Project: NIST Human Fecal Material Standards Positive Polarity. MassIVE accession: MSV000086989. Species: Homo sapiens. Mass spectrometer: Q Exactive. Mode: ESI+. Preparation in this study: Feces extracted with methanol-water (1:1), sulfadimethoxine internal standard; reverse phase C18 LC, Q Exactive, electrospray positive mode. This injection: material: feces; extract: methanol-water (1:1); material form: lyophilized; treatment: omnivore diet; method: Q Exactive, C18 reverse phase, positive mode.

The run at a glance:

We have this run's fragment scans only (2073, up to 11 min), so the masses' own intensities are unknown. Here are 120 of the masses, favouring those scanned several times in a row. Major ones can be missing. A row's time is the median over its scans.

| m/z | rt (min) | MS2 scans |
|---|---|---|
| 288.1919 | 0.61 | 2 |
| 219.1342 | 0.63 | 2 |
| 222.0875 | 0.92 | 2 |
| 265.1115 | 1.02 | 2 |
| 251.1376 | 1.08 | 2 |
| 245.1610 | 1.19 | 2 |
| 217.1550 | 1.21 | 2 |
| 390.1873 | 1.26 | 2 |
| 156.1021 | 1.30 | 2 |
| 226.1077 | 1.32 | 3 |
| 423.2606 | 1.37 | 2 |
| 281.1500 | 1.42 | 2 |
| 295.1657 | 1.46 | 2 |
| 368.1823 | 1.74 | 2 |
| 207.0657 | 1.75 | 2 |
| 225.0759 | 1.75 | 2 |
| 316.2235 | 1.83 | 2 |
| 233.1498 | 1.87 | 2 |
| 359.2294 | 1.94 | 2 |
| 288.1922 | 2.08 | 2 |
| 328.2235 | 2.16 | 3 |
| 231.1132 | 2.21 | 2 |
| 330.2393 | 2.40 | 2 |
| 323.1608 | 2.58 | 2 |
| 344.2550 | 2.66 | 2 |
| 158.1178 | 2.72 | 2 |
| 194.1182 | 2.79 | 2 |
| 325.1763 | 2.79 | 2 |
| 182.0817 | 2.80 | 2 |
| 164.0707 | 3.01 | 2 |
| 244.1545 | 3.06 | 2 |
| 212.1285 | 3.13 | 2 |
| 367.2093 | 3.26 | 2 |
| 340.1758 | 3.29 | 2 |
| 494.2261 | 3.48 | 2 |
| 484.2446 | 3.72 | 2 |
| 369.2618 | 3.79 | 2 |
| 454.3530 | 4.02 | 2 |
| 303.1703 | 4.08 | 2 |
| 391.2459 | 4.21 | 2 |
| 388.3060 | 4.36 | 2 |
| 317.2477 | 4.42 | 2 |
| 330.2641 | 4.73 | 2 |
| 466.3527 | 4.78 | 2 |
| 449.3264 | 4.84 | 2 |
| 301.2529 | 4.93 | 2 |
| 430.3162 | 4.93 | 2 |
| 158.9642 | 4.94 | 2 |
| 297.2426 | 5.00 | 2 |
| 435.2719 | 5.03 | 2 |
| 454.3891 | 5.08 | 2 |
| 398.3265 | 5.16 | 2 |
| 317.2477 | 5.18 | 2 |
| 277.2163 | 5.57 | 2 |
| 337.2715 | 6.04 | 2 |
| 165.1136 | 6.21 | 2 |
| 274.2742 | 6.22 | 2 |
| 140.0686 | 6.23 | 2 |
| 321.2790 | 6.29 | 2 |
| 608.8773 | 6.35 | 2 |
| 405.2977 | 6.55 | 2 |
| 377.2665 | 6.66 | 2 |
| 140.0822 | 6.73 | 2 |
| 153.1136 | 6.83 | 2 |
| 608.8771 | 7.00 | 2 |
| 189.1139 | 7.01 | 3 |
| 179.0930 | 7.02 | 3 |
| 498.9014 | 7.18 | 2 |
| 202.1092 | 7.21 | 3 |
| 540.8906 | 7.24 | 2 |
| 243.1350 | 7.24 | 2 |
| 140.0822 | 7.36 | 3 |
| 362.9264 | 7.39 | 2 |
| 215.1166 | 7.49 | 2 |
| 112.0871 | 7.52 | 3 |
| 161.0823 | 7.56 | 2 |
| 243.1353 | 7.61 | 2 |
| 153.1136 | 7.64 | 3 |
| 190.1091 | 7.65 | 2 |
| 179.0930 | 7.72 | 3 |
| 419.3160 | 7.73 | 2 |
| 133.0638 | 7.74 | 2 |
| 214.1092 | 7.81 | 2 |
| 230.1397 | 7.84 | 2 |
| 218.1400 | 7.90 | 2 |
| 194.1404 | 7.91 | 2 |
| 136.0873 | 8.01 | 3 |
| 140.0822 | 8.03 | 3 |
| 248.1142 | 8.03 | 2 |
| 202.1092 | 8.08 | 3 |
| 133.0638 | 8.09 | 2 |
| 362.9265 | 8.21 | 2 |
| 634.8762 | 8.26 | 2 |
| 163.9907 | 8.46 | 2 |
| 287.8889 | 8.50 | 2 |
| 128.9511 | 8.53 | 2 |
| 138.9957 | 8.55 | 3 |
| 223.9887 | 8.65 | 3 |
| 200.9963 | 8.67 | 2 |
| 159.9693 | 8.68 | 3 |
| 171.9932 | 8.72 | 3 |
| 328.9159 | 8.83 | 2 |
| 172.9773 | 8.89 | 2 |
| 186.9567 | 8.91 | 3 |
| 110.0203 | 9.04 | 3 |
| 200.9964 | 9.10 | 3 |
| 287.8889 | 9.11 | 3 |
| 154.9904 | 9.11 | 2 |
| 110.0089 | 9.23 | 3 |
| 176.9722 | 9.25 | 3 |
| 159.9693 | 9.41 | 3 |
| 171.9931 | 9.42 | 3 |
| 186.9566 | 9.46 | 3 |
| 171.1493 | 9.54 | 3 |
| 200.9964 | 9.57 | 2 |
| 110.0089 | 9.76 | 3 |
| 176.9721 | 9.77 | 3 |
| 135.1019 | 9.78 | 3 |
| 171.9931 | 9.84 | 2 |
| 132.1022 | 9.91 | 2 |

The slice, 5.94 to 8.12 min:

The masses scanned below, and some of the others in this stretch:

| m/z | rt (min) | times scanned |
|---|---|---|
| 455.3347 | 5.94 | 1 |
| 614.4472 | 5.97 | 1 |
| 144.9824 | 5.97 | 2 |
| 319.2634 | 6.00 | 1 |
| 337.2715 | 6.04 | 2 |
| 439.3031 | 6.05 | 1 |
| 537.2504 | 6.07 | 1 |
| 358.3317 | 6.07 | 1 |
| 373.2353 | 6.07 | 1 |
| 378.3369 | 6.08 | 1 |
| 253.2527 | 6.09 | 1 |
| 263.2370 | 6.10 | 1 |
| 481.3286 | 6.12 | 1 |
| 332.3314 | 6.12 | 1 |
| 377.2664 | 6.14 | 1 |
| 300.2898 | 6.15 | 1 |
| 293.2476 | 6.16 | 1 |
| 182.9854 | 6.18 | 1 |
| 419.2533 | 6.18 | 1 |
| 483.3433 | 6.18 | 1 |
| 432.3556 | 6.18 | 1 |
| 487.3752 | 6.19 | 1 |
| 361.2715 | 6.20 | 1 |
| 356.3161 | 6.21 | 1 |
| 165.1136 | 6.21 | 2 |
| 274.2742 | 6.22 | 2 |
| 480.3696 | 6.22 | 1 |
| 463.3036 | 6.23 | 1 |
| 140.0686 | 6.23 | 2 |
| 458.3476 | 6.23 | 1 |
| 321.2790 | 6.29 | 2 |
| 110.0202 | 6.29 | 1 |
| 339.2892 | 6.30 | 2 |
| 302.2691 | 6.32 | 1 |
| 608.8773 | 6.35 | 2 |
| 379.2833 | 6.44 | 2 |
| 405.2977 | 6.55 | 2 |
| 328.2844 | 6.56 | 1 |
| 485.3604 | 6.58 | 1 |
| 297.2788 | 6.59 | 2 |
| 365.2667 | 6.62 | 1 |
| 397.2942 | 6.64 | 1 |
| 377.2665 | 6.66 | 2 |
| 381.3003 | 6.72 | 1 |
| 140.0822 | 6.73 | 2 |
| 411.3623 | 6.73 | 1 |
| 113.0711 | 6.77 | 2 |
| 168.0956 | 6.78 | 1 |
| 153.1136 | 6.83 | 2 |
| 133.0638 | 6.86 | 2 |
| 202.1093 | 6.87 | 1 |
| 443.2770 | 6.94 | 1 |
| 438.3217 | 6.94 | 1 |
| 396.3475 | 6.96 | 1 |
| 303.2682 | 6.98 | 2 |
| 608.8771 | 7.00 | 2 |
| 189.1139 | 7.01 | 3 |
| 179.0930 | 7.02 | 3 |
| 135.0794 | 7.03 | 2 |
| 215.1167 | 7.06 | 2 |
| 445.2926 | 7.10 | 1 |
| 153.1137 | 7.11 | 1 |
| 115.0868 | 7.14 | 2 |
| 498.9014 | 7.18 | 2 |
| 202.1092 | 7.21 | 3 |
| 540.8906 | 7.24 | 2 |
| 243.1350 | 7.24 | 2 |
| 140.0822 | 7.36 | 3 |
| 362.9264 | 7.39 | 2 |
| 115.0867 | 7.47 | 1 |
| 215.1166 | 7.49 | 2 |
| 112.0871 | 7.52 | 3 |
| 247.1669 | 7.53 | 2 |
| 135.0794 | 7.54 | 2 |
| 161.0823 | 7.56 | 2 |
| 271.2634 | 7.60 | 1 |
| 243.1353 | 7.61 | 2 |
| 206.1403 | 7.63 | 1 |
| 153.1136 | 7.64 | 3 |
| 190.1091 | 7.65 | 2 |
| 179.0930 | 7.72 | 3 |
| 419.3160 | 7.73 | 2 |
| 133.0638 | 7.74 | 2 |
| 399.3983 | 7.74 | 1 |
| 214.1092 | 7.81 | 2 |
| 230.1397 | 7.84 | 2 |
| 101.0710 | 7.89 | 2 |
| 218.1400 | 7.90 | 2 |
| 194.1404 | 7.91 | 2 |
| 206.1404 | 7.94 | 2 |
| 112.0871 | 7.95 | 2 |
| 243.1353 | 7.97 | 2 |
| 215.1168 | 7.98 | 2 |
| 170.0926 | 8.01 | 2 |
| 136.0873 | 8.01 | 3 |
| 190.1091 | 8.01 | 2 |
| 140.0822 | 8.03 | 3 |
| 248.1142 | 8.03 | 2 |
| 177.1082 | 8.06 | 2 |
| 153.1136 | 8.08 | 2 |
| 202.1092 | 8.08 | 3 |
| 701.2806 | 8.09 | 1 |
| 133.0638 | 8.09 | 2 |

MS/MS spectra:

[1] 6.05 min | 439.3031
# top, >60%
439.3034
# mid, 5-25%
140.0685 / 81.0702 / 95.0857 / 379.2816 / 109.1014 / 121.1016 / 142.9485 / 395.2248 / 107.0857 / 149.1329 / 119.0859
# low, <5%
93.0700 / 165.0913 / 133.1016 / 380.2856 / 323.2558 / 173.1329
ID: Mass differences fit C2H4O2 to 379.2816. By mass alone: 173.1329 C13H17+, 165.0913 C10H13O2+, 149.1329 C11H17+, 133.1016 C10H13+, 121.1016 C9H13+, 119.0859 C9H11+, 109.1014 C8H13+, 107.0857 C8H11+, 95.0857 C7H11+, 93.0700 C7H9+, 81.0702 C6H9+.

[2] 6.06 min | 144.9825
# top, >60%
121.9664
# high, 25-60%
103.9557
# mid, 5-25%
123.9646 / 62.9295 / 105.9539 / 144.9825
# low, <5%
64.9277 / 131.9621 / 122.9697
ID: Likely inorganic or metal-containing ion.

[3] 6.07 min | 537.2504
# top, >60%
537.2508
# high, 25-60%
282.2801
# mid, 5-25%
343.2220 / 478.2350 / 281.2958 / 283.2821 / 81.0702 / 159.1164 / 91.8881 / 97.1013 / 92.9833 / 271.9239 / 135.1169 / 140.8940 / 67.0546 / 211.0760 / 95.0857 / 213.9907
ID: By mass alone: 135.1169 C10H15+, 97.1013 C7H13+, 95.0857 C7H11+, 81.0702 C6H9+, 67.0546 C5H7+.

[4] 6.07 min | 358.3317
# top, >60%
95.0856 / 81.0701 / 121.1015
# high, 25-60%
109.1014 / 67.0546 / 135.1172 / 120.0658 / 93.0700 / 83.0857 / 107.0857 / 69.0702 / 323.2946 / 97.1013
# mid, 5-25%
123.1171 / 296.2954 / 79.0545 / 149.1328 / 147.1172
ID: Composition C21H44NO3+; not identified further.
Peak formulas, by exact mass: 67.0546 C5H7+; 69.0702 C5H9+; 79.0545 C6H7+; 81.0701 C6H9+; 83.0857 C6H11+; 93.0700 C7H9+; 95.0856 C7H11+; 97.1013 C7H13+; 107.0857 C8H11+; 109.1014 C8H13+; 121.1015 C9H13+; 123.1171 C9H15+; 135.1172 C10H15+; 147.1172 C11H15+; 149.1328 C11H17+; 296.2954 C19H38NO+ (C2H6O2 lost); 323.2946 C21H39O2+ (H2O + NH3 lost)

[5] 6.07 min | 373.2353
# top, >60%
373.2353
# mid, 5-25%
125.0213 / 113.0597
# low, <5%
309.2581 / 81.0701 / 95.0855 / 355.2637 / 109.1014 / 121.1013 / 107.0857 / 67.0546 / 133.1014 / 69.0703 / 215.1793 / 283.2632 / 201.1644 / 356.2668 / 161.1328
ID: Best ion formula, uncertain: C21H34NaO4+.
Peak formulas, by exact mass: 67.0546 C5H7+; 69.0703 C5H9+; 81.0701 C6H9+; 95.0855 C7H11+; 107.0857 C8H11+; 109.1014 C8H13+; 113.0597 C6H9O2+; 121.1013 C9H13+; 125.0213 C4H6NaO3+; 133.1014 C10H13+; 161.1328 C12H17+; 201.1644 C15H21+ (C6H13NaO4 lost); 215.1793 C16H23+ (C5H11NaO4 lost); 373.2353 C21H34NaO4+ precursor

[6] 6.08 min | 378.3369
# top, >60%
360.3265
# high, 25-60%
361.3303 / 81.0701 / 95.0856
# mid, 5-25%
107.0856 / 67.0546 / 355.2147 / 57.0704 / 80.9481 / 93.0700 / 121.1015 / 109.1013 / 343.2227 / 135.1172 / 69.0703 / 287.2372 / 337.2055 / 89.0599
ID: Composition C24H44NO2+; not identified further.
Peak formulas, by exact mass: 57.0704 C4H9+; 67.0546 C5H7+; 69.0703 C5H9+; 81.0701 C6H9+; 93.0700 C7H9+; 95.0856 C7H11+; 107.0856 C8H11+; 109.1013 C8H13+; 121.1015 C9H13+; 135.1172 C10H15+; 360.3265 C24H42NO+ (H2O lost)

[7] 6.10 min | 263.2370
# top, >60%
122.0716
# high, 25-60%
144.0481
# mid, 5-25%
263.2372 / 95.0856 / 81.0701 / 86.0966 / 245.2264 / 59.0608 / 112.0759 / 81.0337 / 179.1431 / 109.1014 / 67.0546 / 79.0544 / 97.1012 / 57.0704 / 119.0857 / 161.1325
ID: Mass differences fit H2O to 245.2264. By mass alone: 161.1325 C12H17+, 119.0857 C9H11+, 109.1014 C8H13+, 97.1012 C7H13+, 95.0856 C7H11+, 81.0701 C6H9+, 81.0337 C5H5O+, 79.0544 C6H7+, 67.0546 C5H7+, 59.0608 C2H7N2+, 57.0704 C4H9+.

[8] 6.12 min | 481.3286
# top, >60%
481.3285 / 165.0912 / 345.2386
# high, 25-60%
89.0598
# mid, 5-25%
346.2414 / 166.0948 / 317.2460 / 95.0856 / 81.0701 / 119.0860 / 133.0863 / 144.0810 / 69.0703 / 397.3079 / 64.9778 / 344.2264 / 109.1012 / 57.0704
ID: By mass alone: 144.0810 C10H10N+, 133.0863 C6H13O3+, 119.0860 C9H11+, 109.1012 C8H13+, 95.0856 C7H11+, 89.0598 C4H9O2+, 81.0701 C6H9+, 69.0703 C5H9+, 57.0704 C4H9+.

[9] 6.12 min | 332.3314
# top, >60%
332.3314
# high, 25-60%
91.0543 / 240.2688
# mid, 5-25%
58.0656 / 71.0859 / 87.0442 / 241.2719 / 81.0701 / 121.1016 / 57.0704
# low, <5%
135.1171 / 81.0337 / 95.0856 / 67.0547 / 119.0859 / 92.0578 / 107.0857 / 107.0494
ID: Likely Benzyl-dimethyl-tetradecylammonium, CCCCCCCCCCCCCC[N+](C)(C)Cc1ccccc1 or a close isomer (C23H42N, [M]+). Class: Benzene and substituted derivatives.
Peak formulas, by exact mass: 57.0704 C4H9+; 58.0656 C3H8N+; 67.0547 C5H7+; 71.0859 C5H11+; 81.0701 C6H9+; 91.0543 C7H7+; 95.0856 C7H11+; 107.0857 C8H11+; 119.0859 C9H11+; 121.1016 C9H13+; 135.1171 C10H15+ (C13H27N lost); 240.2688 C16H34N+ (C7H8 lost); 332.3314 C23H42N+ precursor

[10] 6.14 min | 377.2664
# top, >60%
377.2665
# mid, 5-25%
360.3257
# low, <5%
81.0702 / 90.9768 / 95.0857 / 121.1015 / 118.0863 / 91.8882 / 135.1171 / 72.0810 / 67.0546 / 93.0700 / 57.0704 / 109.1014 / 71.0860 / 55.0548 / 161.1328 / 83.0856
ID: Best ion formula, uncertain: C21H38NaO4+.
Peak formulas, by exact mass: 55.0548 C4H7+; 57.0704 C4H9+; 67.0546 C5H7+; 71.0860 C5H11+; 81.0702 C6H9+; 83.0856 C6H11+; 93.0700 C7H9+; 95.0857 C7H11+; 109.1014 C8H13+; 121.1015 C9H13+; 135.1171 C10H15+; 161.1328 C12H17+; 377.2665 C21H38NaO4+ precursor

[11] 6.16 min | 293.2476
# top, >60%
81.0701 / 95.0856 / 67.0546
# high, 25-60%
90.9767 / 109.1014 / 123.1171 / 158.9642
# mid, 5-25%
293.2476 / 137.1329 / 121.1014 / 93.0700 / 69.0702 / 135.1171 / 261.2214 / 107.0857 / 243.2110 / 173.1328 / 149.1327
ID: A weak lead: FA 18:3 methyl ester, C19H32O2, [M+H]+.
Peak formulas, by exact mass: 67.0546 C5H7+; 69.0702 C5H9+; 81.0701 C6H9+; 93.0700 C7H9+; 95.0856 C7H11+ (C12H22O2 lost); 107.0857 C8H11+ (C11H22O2 lost); 109.1014 C8H13+ (C11H20O2 lost); 121.1014 C9H13+ (C10H20O2 lost); 123.1171 C9H15+ (C10H18O2 lost); 135.1171 C10H15+ (C9H18O2 lost); 137.1329 C10H17+ (C9H16O2 lost); 149.1327 C11H17+ (C8H16O2 lost); 243.2110 C18H27+; 261.2214 C18H29O+ (CH4O lost); 293.2476 C19H33O2+ precursor

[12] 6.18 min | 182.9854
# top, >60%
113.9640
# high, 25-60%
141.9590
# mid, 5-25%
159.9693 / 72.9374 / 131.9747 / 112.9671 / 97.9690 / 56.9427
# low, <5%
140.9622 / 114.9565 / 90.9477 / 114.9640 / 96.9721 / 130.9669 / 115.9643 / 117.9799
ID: Likely inorganic or metal-containing ion.

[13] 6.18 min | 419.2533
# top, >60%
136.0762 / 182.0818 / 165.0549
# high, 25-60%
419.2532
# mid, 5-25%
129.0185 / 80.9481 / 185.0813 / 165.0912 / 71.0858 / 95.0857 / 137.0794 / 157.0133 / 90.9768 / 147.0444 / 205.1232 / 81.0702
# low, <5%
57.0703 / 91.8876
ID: By mass alone: 157.0133 C6H5O5+, 136.0762 C8H10NO+, 129.0185 C5H5O4+, 95.0857 C7H11+, 81.0702 C6H9+, 71.0858 C5H11+. Candidate ion formulas, none certain: C23H35N2O5+, score 0.18.

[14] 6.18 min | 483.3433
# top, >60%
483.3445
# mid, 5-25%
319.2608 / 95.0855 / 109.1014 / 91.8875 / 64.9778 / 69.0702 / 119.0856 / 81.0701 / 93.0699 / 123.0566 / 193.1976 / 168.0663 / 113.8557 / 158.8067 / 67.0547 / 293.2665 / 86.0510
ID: Best ion formula, uncertain: C26H47N2O6+.
Peak formulas, by exact mass: 67.0547 C5H7+; 69.0702 C5H9+; 81.0701 C6H9+; 93.0699 C7H9+; 95.0855 C7H11+; 109.1014 C8H13+; 119.0856 C9H11+; 168.0663 C8H10NO3+; 319.2608 C16H35N2O4+ (C10H12O2 lost); 483.3445 C26H47N2O6+ precursor

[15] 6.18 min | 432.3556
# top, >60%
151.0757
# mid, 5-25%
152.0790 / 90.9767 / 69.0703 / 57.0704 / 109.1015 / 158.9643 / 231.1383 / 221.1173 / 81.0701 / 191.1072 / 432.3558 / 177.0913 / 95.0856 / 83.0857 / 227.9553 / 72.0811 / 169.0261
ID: Best ion formula, uncertain: C28H47O3+. What was isolated is the M+1 isotope of that ion.

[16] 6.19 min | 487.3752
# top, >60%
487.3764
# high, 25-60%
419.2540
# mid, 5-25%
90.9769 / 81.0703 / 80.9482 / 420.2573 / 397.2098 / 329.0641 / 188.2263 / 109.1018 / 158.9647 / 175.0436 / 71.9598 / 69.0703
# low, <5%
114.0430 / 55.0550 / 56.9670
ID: By mass alone: 109.1018 C8H13+, 81.0703 C6H9+, 69.0703 C5H9+.

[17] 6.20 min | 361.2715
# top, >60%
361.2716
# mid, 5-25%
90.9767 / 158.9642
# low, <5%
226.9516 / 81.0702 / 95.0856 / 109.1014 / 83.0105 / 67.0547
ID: Composition C21H38NaO3+; not identified further. This ion alone may not settle the call.

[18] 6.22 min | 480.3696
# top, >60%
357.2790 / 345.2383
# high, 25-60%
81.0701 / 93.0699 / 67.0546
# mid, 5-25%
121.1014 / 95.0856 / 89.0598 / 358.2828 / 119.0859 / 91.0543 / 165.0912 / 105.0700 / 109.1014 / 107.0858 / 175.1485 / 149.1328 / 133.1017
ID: Best ion formula, uncertain: C28H50NO5+. A better scan would help confirm this.
Peak formulas, by exact mass: 67.0546 C5H7+; 81.0701 C6H9+; 91.0543 C7H7+; 93.0699 C7H9+; 95.0856 C7H11+; 105.0700 C8H9+; 107.0858 C8H11+; 109.1014 C8H13+; 119.0859 C9H11+; 121.1014 C9H13+; 133.1017 C10H13+; 149.1328 C11H17+; 165.0912 C10H13O2+; 175.1485 C13H19+

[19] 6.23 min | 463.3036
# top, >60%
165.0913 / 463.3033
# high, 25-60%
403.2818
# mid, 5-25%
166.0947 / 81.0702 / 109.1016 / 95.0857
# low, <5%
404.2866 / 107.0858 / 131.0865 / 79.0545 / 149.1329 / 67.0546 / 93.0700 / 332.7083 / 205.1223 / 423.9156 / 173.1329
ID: C25H44NaO6+; most likely C25H44O6 as [M+Na]+. No structure assigned. This ion alone may not settle the call.
Peak formulas, by exact mass: 81.0702 C6H9+; 95.0857 C7H11+; 109.1016 C8H13+; 165.0913 C10H13O2+; 403.2818 C23H40NaO4+ (C2H4O2 lost); 463.3033 C25H44NaO6+ precursor

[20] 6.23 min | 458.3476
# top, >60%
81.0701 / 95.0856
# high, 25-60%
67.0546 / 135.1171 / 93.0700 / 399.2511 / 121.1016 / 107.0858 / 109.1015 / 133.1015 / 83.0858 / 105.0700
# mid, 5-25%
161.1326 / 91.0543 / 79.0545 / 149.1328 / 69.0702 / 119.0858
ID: Elutes with scan 19, and the two masses fit one molecule, C25H44O6, as [M+Na]+ there and [M+NH4]+ here. So this ion is probably C25H48NO6+.
Peak formulas, by exact mass: 67.0546 C5H7+; 69.0702 C5H9+; 79.0545 C6H7+; 81.0701 C6H9+; 83.0858 C6H11+; 91.0543 C7H7+; 93.0700 C7H9+; 95.0856 C7H11+; 105.0700 C8H9+; 107.0858 C8H11+; 109.1015 C8H13+; 119.0858 C9H11+; 121.1016 C9H13+; 133.1015 C10H13+; 135.1171 C10H15+; 149.1328 C11H17+; 161.1326 C12H17+

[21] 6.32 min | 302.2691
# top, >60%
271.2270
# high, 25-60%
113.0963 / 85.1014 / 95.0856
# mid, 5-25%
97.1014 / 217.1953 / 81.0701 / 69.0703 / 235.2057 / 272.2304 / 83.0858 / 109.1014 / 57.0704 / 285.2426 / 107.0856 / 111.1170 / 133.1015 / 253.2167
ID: Composition C17H36NO3+; not identified further.
Peak formulas, by exact mass: 57.0704 C4H9+; 69.0703 C5H9+; 81.0701 C6H9+; 83.0858 C6H11+; 85.1014 C6H13+; 95.0856 C7H11+; 97.1014 C7H13+; 107.0856 C8H11+; 109.1014 C8H13+; 111.1170 C8H15+ (C9H21NO3 lost); 113.0963 C7H13O+ (C10H23NO2 lost); 133.1015 C10H13+; 217.1953 C16H25+; 235.2057 C16H27O+; 253.2167 C16H29O2+; 271.2270 C16H31O3+ (CH5N lost); 285.2426 C17H33O3+ (NH3 lost)

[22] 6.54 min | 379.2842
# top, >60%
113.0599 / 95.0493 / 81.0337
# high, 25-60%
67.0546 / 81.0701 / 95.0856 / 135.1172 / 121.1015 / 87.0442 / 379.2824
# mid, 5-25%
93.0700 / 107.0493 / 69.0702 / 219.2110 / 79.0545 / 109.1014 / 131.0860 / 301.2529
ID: Best ion formula, uncertain: C23H39O4+.
Peak formulas, by exact mass: 67.0546 C5H7+; 69.0702 C5H9+; 79.0545 C6H7+; 81.0337 C5H5O+; 81.0701 C6H9+; 87.0442 C4H7O2+; 93.0700 C7H9+; 95.0493 C6H7O+; 95.0856 C7H11+; 107.0493 C7H7O+; 109.1014 C8H13+; 113.0599 C6H9O2+; 121.1015 C9H13+; 131.0860 C10H11+; 135.1172 C10H15+; 219.2110 C16H27+ (C7H12O4 lost); 301.2529 C21H33O+ (C2H6O3 lost); 379.2824 C23H39O4+ precursor

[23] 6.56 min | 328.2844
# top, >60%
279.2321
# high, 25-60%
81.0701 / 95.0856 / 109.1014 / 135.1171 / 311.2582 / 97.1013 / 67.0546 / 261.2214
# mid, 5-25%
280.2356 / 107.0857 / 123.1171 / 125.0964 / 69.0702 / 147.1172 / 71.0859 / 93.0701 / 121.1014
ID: Composition C19H38NO3+; not identified further.
Peak formulas, by exact mass: 67.0546 C5H7+; 69.0702 C5H9+; 71.0859 C5H11+; 81.0701 C6H9+; 93.0701 C7H9+; 95.0856 C7H11+; 97.1013 C7H13+; 107.0857 C8H11+; 109.1014 C8H13+; 121.1014 C9H13+; 123.1171 C9H15+; 125.0964 C8H13O+; 135.1171 C10H15+; 147.1172 C11H15+; 261.2214 C18H29O+; 279.2321 C18H31O2+; 311.2582 C19H35O3+ (NH3 lost)

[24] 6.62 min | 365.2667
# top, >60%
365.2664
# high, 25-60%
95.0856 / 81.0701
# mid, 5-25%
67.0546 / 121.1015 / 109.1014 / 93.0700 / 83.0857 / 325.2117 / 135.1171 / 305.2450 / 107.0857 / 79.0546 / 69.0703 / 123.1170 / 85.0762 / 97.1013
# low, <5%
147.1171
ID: Composition C20H38NaO4+; not identified further. Class: Fatty Acyls.
Peak formulas, by exact mass: 67.0546 C5H7+; 69.0703 C5H9+; 79.0546 C6H7+; 81.0701 C6H9+; 83.0857 C6H11+; 93.0700 C7H9+; 95.0856 C7H11+; 97.1013 C7H13+; 107.0857 C8H11+; 109.1014 C8H13+; 121.1015 C9H13+; 123.1170 C9H15+; 135.1171 C10H15+; 147.1171 C11H15+; 305.2450 C18H34NaO2+ (C2H4O2 lost); 365.2664 C20H38NaO4+ precursor

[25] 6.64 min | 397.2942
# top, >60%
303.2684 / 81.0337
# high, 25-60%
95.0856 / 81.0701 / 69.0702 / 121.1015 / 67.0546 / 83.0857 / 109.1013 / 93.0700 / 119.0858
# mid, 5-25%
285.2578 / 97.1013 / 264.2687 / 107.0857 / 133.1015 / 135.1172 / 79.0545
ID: Best ion formula, uncertain: C23H41O5+. This ion alone may not settle the call.
Peak formulas, by exact mass: 67.0546 C5H7+; 69.0702 C5H9+; 79.0545 C6H7+; 81.0337 C5H5O+; 81.0701 C6H9+; 83.0857 C6H11+; 93.0700 C7H9+; 95.0856 C7H11+; 97.1013 C7H13+; 107.0857 C8H11+; 109.1013 C8H13+; 119.0858 C9H11+; 121.1015 C9H13+; 133.1015 C10H13+; 135.1172 C10H15+; 285.2578 C21H33+; 303.2684 C21H35O+ (C2H6O4 lost)

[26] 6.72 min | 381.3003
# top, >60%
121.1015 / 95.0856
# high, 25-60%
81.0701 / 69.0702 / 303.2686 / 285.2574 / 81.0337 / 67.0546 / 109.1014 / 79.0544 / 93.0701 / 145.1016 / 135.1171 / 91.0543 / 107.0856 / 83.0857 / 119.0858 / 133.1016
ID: C23H41O4+; most likely C23H40O4 as [M+H]+. No structure assigned.
Peak formulas, by exact mass: 67.0546 C5H7+; 69.0702 C5H9+; 79.0544 C6H7+; 81.0337 C5H5O+; 81.0701 C6H9+; 83.0857 C6H11+; 91.0543 C7H7+; 93.0701 C7H9+; 95.0856 C7H11+; 107.0856 C8H11+; 109.1014 C8H13+; 119.0858 C9H11+; 121.1015 C9H13+; 133.1016 C10H13+; 135.1171 C10H15+; 145.1016 C11H13+; 285.2574 C21H33+; 303.2686 C21H35O+ (C2H6O3 lost)

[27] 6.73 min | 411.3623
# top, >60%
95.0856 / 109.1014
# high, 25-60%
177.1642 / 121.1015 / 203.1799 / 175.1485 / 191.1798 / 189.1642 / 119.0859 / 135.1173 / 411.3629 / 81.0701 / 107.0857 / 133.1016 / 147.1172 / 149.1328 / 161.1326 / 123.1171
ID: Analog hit: 24(S)-hydroxycholesterol | CC(C)C(O)CCC(C)C1CCC2C3CC=C4CC(O)CCC4(C)C3CCC12C | [M+H-H2O]+ | delta +26.0157 | +C2H2. Ion formula C29H47O+. Reads as C2H2 more (two carbons and a double bond). Treat the relationship as a lead only.
Peak formulas, by exact mass: 81.0701 C6H9+; 95.0856 C7H11+; 107.0857 C8H11+; 109.1014 C8H13+; 119.0859 C9H11+; 121.1015 C9H13+; 123.1171 C9H15+; 133.1016 C10H13+; 135.1173 C10H15+; 147.1172 C11H15+; 149.1328 C11H17+; 161.1326 C12H17+; 175.1485 C13H19+; 177.1642 C13H21+; 189.1642 C14H21+; 191.1798 C14H23+; 203.1799 C15H23+; 411.3629 C29H47O+ precursor

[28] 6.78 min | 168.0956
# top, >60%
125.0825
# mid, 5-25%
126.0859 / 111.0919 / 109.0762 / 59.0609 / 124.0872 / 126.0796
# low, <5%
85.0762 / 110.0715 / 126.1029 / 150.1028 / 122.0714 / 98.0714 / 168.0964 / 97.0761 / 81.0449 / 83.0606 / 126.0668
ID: C7H11N4O+; most likely C7H10N4O as [M+H]+. No structure assigned. Class: Organonitrogen compounds. What was isolated is the M+1 isotope of that ion.

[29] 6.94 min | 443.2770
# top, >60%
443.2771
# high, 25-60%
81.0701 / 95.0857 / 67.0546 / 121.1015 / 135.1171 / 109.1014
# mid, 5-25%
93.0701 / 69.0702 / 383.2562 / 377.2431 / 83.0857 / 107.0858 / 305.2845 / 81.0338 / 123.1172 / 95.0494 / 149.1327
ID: C25H40NaO5+; most likely C25H40O5 as [M+Na]+. No structure assigned.
Peak formulas, by exact mass: 67.0546 C5H7+; 69.0702 C5H9+; 81.0338 C5H5O+; 81.0701 C6H9+; 83.0857 C6H11+; 93.0701 C7H9+; 95.0494 C6H7O+; 95.0857 C7H11+; 107.0858 C8H11+; 109.1014 C8H13+; 121.1015 C9H13+; 123.1172 C9H15+; 135.1171 C10H15+; 149.1327 C11H17+; 305.2845 C21H37O+ (C4H3NaO4 lost); 383.2562 C23H36NaO3+ (C2H4O2 lost); 443.2771 C25H40NaO5+ precursor

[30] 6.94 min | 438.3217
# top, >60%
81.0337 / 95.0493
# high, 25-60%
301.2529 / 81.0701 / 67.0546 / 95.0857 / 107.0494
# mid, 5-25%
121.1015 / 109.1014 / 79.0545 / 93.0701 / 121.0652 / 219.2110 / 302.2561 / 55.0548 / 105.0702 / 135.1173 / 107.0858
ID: Comes out with scan 29, and together they fit one molecule, C25H40O5, as [M+Na]+ there and [M+NH4]+ here. The ion is then C25H44NO5+.
Peak formulas, by exact mass: 55.0548 C4H7+; 67.0546 C5H7+; 79.0545 C6H7+; 81.0337 C5H5O+; 81.0701 C6H9+; 93.0701 C7H9+; 95.0493 C6H7O+; 95.0857 C7H11+; 105.0702 C8H9+; 107.0494 C7H7O+; 107.0858 C8H11+; 109.1014 C8H13+; 121.0652 C8H9O+; 121.1015 C9H13+; 135.1173 C10H15+; 219.2110 C16H27+; 301.2529 C21H33O+ (C4H11NO4 lost)

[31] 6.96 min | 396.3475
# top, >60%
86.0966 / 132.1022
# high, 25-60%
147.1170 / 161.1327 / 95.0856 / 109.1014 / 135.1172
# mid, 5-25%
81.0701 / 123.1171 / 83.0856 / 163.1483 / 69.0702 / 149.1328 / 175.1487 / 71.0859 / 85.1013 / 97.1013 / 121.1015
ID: Tentative: FA 18:1 amide of leucine (C24H45NO3, [M+H]+). Double-bond position and branching are not determined.
Peak formulas, by exact mass: 81.0701 C6H9+; 83.0856 C6H11+; 86.0966 C5H12N+; 95.0856 C7H11+; 97.1013 C7H13+; 109.1014 C8H13+; 121.1015 C9H13+; 123.1171 C9H15+; 132.1022 C6H14NO2+; 135.1172 C10H15+; 147.1170 C11H15+; 149.1328 C11H17+; 161.1327 C12H17+; 163.1483 C12H19+; 175.1487 C13H19+

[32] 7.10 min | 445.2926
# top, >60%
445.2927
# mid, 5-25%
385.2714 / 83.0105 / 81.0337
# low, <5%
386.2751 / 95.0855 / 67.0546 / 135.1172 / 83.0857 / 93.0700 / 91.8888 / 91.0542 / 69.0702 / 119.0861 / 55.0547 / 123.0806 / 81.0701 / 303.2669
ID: C25H42NaO5+; most likely C25H42O5 as [M+Na]+. No structure assigned.
Possible structures for C25H42O5 [M+Na]+ (probability): CCCCCC=CCC=CCCCCCCCC(=O)CC(COC(C)=O)OC(C)=O 0.28; CCCCCCCC=CCCCCCCCC=C1CC(CO)(COC(C)=O)OC1=O 0.08; something else 0.64
Peak formulas, by exact mass: 55.0547 C4H7+; 67.0546 C5H7+; 69.0702 C5H9+; 81.0337 C5H5O+; 81.0701 C6H9+; 83.0105 C2H4NaO2+; 83.0857 C6H11+; 91.0542 C7H7+; 93.0700 C7H9+; 95.0855 C7H11+; 119.0861 C9H11+; 123.0806 C8H11O+; 135.1172 C10H15+; 303.2669 C19H36NaO+ (C6H6O4 lost); 385.2714 C23H38NaO3+ (C2H4O2 lost); 445.2927 C25H42NaO5+ precursor

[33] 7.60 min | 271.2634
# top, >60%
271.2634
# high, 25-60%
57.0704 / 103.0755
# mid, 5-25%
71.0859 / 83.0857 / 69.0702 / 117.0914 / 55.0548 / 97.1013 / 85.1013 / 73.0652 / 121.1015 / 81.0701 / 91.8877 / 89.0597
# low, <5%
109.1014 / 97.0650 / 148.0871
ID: C17H35O2+; most likely C17H34O2 as [M+H]+. No structure assigned. Class: Fatty Acyls.
Possible structures for C17H34O2 [M+H]+ (probability): Methyl hexadecanoate, CCCCCCCCCCCCCCCC(=O)OC 0.37; something else 0.63
Peak formulas, by exact mass: 55.0548 C4H7+; 57.0704 C4H9+; 69.0702 C5H9+; 71.0859 C5H11+; 73.0652 C4H9O+ (C13H26O lost); 81.0701 C6H9+; 83.0857 C6H11+ (C11H24O2 lost); 85.1013 C6H13+ (C11H22O2 lost); 97.0650 C6H9O+; 97.1013 C7H13+ (C10H22O2 lost); 103.0755 C5H11O2+ (C12H24 lost); 109.1014 C8H13+; 117.0914 C6H13O2+ (C11H22 lost); 121.1015 C9H13+; 271.2634 C17H35O2+ precursor

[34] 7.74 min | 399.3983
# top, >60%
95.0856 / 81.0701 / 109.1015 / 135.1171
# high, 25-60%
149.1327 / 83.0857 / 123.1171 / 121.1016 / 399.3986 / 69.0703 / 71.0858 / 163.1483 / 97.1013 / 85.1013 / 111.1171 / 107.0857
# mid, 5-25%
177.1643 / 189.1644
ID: Composition C29H51+; not identified further. Class: Steroids and steroid derivatives.
Peak formulas, by exact mass: 69.0703 C5H9+; 71.0858 C5H11+; 81.0701 C6H9+; 83.0857 C6H11+; 85.1013 C6H13+; 95.0856 C7H11+; 97.1013 C7H13+; 107.0857 C8H11+; 109.1015 C8H13+; 111.1171 C8H15+; 121.1016 C9H13+; 123.1171 C9H15+; 135.1171 C10H15+; 149.1327 C11H17+; 163.1483 C12H19+; 177.1643 C13H21+; 189.1644 C14H21+; 399.3986 C29H51+ precursor

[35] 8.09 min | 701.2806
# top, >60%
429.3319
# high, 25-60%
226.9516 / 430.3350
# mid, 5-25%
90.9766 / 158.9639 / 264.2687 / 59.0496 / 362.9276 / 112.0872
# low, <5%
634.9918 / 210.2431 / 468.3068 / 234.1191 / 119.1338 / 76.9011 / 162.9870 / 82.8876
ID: By mass alone: 112.0872 C5H10N3+, 59.0496 C3H7O+.

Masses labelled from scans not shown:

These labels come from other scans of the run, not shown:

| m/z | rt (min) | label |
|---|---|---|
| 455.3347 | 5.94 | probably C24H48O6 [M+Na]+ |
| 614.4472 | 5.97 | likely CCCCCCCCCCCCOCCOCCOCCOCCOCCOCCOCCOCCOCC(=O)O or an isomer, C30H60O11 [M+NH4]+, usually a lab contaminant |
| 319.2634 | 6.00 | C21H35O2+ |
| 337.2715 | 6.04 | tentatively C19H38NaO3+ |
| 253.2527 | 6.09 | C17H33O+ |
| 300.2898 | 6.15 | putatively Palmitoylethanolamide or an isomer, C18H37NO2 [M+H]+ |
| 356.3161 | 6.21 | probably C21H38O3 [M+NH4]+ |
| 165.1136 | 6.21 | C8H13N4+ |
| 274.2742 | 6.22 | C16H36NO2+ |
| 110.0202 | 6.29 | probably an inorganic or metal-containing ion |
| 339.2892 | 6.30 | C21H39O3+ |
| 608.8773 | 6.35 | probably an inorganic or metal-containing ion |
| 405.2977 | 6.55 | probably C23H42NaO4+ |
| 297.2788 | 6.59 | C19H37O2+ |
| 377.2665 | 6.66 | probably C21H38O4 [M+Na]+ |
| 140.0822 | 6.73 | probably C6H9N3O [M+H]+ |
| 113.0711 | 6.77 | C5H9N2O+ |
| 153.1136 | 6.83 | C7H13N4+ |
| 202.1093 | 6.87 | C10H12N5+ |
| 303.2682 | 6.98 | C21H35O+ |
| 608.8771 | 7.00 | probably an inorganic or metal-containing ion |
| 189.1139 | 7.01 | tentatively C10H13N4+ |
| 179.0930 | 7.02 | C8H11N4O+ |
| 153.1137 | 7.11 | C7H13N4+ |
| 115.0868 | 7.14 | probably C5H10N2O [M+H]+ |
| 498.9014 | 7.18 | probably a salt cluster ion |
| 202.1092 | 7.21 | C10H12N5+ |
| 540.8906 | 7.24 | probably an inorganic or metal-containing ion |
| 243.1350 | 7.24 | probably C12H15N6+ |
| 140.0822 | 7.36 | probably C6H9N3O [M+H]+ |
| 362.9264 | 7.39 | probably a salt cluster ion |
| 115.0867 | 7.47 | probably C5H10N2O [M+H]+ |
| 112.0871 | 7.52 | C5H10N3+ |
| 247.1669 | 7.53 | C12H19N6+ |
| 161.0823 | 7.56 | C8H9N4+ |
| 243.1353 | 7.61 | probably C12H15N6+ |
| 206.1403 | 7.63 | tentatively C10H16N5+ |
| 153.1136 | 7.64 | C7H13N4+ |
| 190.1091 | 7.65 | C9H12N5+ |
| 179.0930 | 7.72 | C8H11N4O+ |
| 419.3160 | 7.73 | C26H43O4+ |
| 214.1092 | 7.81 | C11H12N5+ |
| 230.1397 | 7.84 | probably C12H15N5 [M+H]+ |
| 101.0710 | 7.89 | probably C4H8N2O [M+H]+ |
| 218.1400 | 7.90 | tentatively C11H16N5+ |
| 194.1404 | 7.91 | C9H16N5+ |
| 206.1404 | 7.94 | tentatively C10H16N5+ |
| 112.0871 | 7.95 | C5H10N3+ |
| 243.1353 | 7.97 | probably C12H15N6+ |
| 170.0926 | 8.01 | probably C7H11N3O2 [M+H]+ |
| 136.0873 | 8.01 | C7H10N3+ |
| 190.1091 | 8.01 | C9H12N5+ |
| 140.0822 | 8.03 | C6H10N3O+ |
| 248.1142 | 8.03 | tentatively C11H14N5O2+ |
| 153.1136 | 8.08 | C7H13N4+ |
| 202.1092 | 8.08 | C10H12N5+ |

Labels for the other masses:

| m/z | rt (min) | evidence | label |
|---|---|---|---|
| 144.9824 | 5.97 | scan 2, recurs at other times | probably an inorganic or metal-containing ion (perhaps background, or a peak's tail) |
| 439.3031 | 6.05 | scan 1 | unassigned |
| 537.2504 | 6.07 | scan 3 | unassigned |
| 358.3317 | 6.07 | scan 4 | C21H44NO3+ |
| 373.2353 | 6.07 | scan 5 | tentatively C21H34NaO4+ |
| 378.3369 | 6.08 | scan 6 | C24H44NO2+ |
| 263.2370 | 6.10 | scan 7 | unassigned |
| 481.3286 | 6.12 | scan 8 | unassigned |
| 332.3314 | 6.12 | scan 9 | likely Benzyl-dimethyl-tetradecylammonium or an isomer, C23H42N [M]+, usually a lab contaminant |
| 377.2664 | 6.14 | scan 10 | tentatively C21H38NaO4+ |
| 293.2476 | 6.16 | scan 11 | tentatively FA 18:3 methyl ester, C19H32O2 [M+H]+ |
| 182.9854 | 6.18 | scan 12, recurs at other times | probably an inorganic or metal-containing ion (perhaps background, or a peak's tail) |
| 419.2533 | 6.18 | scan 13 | unassigned |
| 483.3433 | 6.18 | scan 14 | tentatively C26H47N2O6+ |
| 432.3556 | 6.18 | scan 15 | perhaps an isotope peak of C28H47O3+ |
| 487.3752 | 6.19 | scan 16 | unassigned |
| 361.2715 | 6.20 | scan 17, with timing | probably [M+Na]+ of the molecule that gives 356.3161 (C21H38O3) |
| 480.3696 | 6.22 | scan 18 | tentatively C28H50NO5+ |
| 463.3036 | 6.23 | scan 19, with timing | probably [M+Na]+ of the molecule that gives 458.3476 (C25H44O6) |
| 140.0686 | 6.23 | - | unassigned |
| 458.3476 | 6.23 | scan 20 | probably C25H44O6 [M+NH4]+ |
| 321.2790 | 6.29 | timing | probably [M+H-H2O]+ of the molecule that gives 356.3161 (C21H38O3) |
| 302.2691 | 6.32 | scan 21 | C17H36NO3+ |
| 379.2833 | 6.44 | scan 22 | tentatively C23H39O4+ |
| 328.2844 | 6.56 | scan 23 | C19H38NO3+ |
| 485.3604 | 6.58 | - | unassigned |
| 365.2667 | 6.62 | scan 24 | C20H38NaO4+ |
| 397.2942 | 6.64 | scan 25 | tentatively C23H41O5+ |
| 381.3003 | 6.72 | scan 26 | probably C23H40O4 [M+H]+ |
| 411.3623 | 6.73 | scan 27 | C29H47O+ |
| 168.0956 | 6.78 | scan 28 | perhaps an isotope peak of C7H11N4O+ |
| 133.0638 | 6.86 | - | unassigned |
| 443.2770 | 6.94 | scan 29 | probably C25H40O5 [M+Na]+ |
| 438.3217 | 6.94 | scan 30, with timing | probably [M+NH4]+ of the molecule that gives 443.2770 (C25H40O5) |
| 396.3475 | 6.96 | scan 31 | tentatively FA 18:1 amide of leucine or an isomer, C24H45NO3 [M+H]+ |
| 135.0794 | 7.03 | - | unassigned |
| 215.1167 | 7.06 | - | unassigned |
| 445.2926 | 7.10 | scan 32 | probably C25H42O5 [M+Na]+ |
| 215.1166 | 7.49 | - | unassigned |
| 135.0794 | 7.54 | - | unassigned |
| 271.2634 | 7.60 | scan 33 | probably C17H34O2 [M+H]+ |
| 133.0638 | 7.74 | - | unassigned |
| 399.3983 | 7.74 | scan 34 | C29H51+ |
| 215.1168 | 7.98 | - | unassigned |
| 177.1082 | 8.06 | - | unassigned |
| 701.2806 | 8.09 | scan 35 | unassigned |
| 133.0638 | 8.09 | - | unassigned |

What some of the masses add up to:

- At 6.21 min, 3 masses probably come from one molecule, C21H38O3: 356.3161 [M+NH4]+, 361.2715 [M+Na]+ and 321.2790 [M+H-H2O]+.
- At 6.23 min, 2 masses probably come from one molecule, C25H44O6: 458.3476 [M+NH4]+ and 463.3036 [M+Na]+.
- At 6.94 min, 2 masses probably come from one molecule, C25H40O5: 443.2770 [M+Na]+ and 438.3217 [M+NH4]+.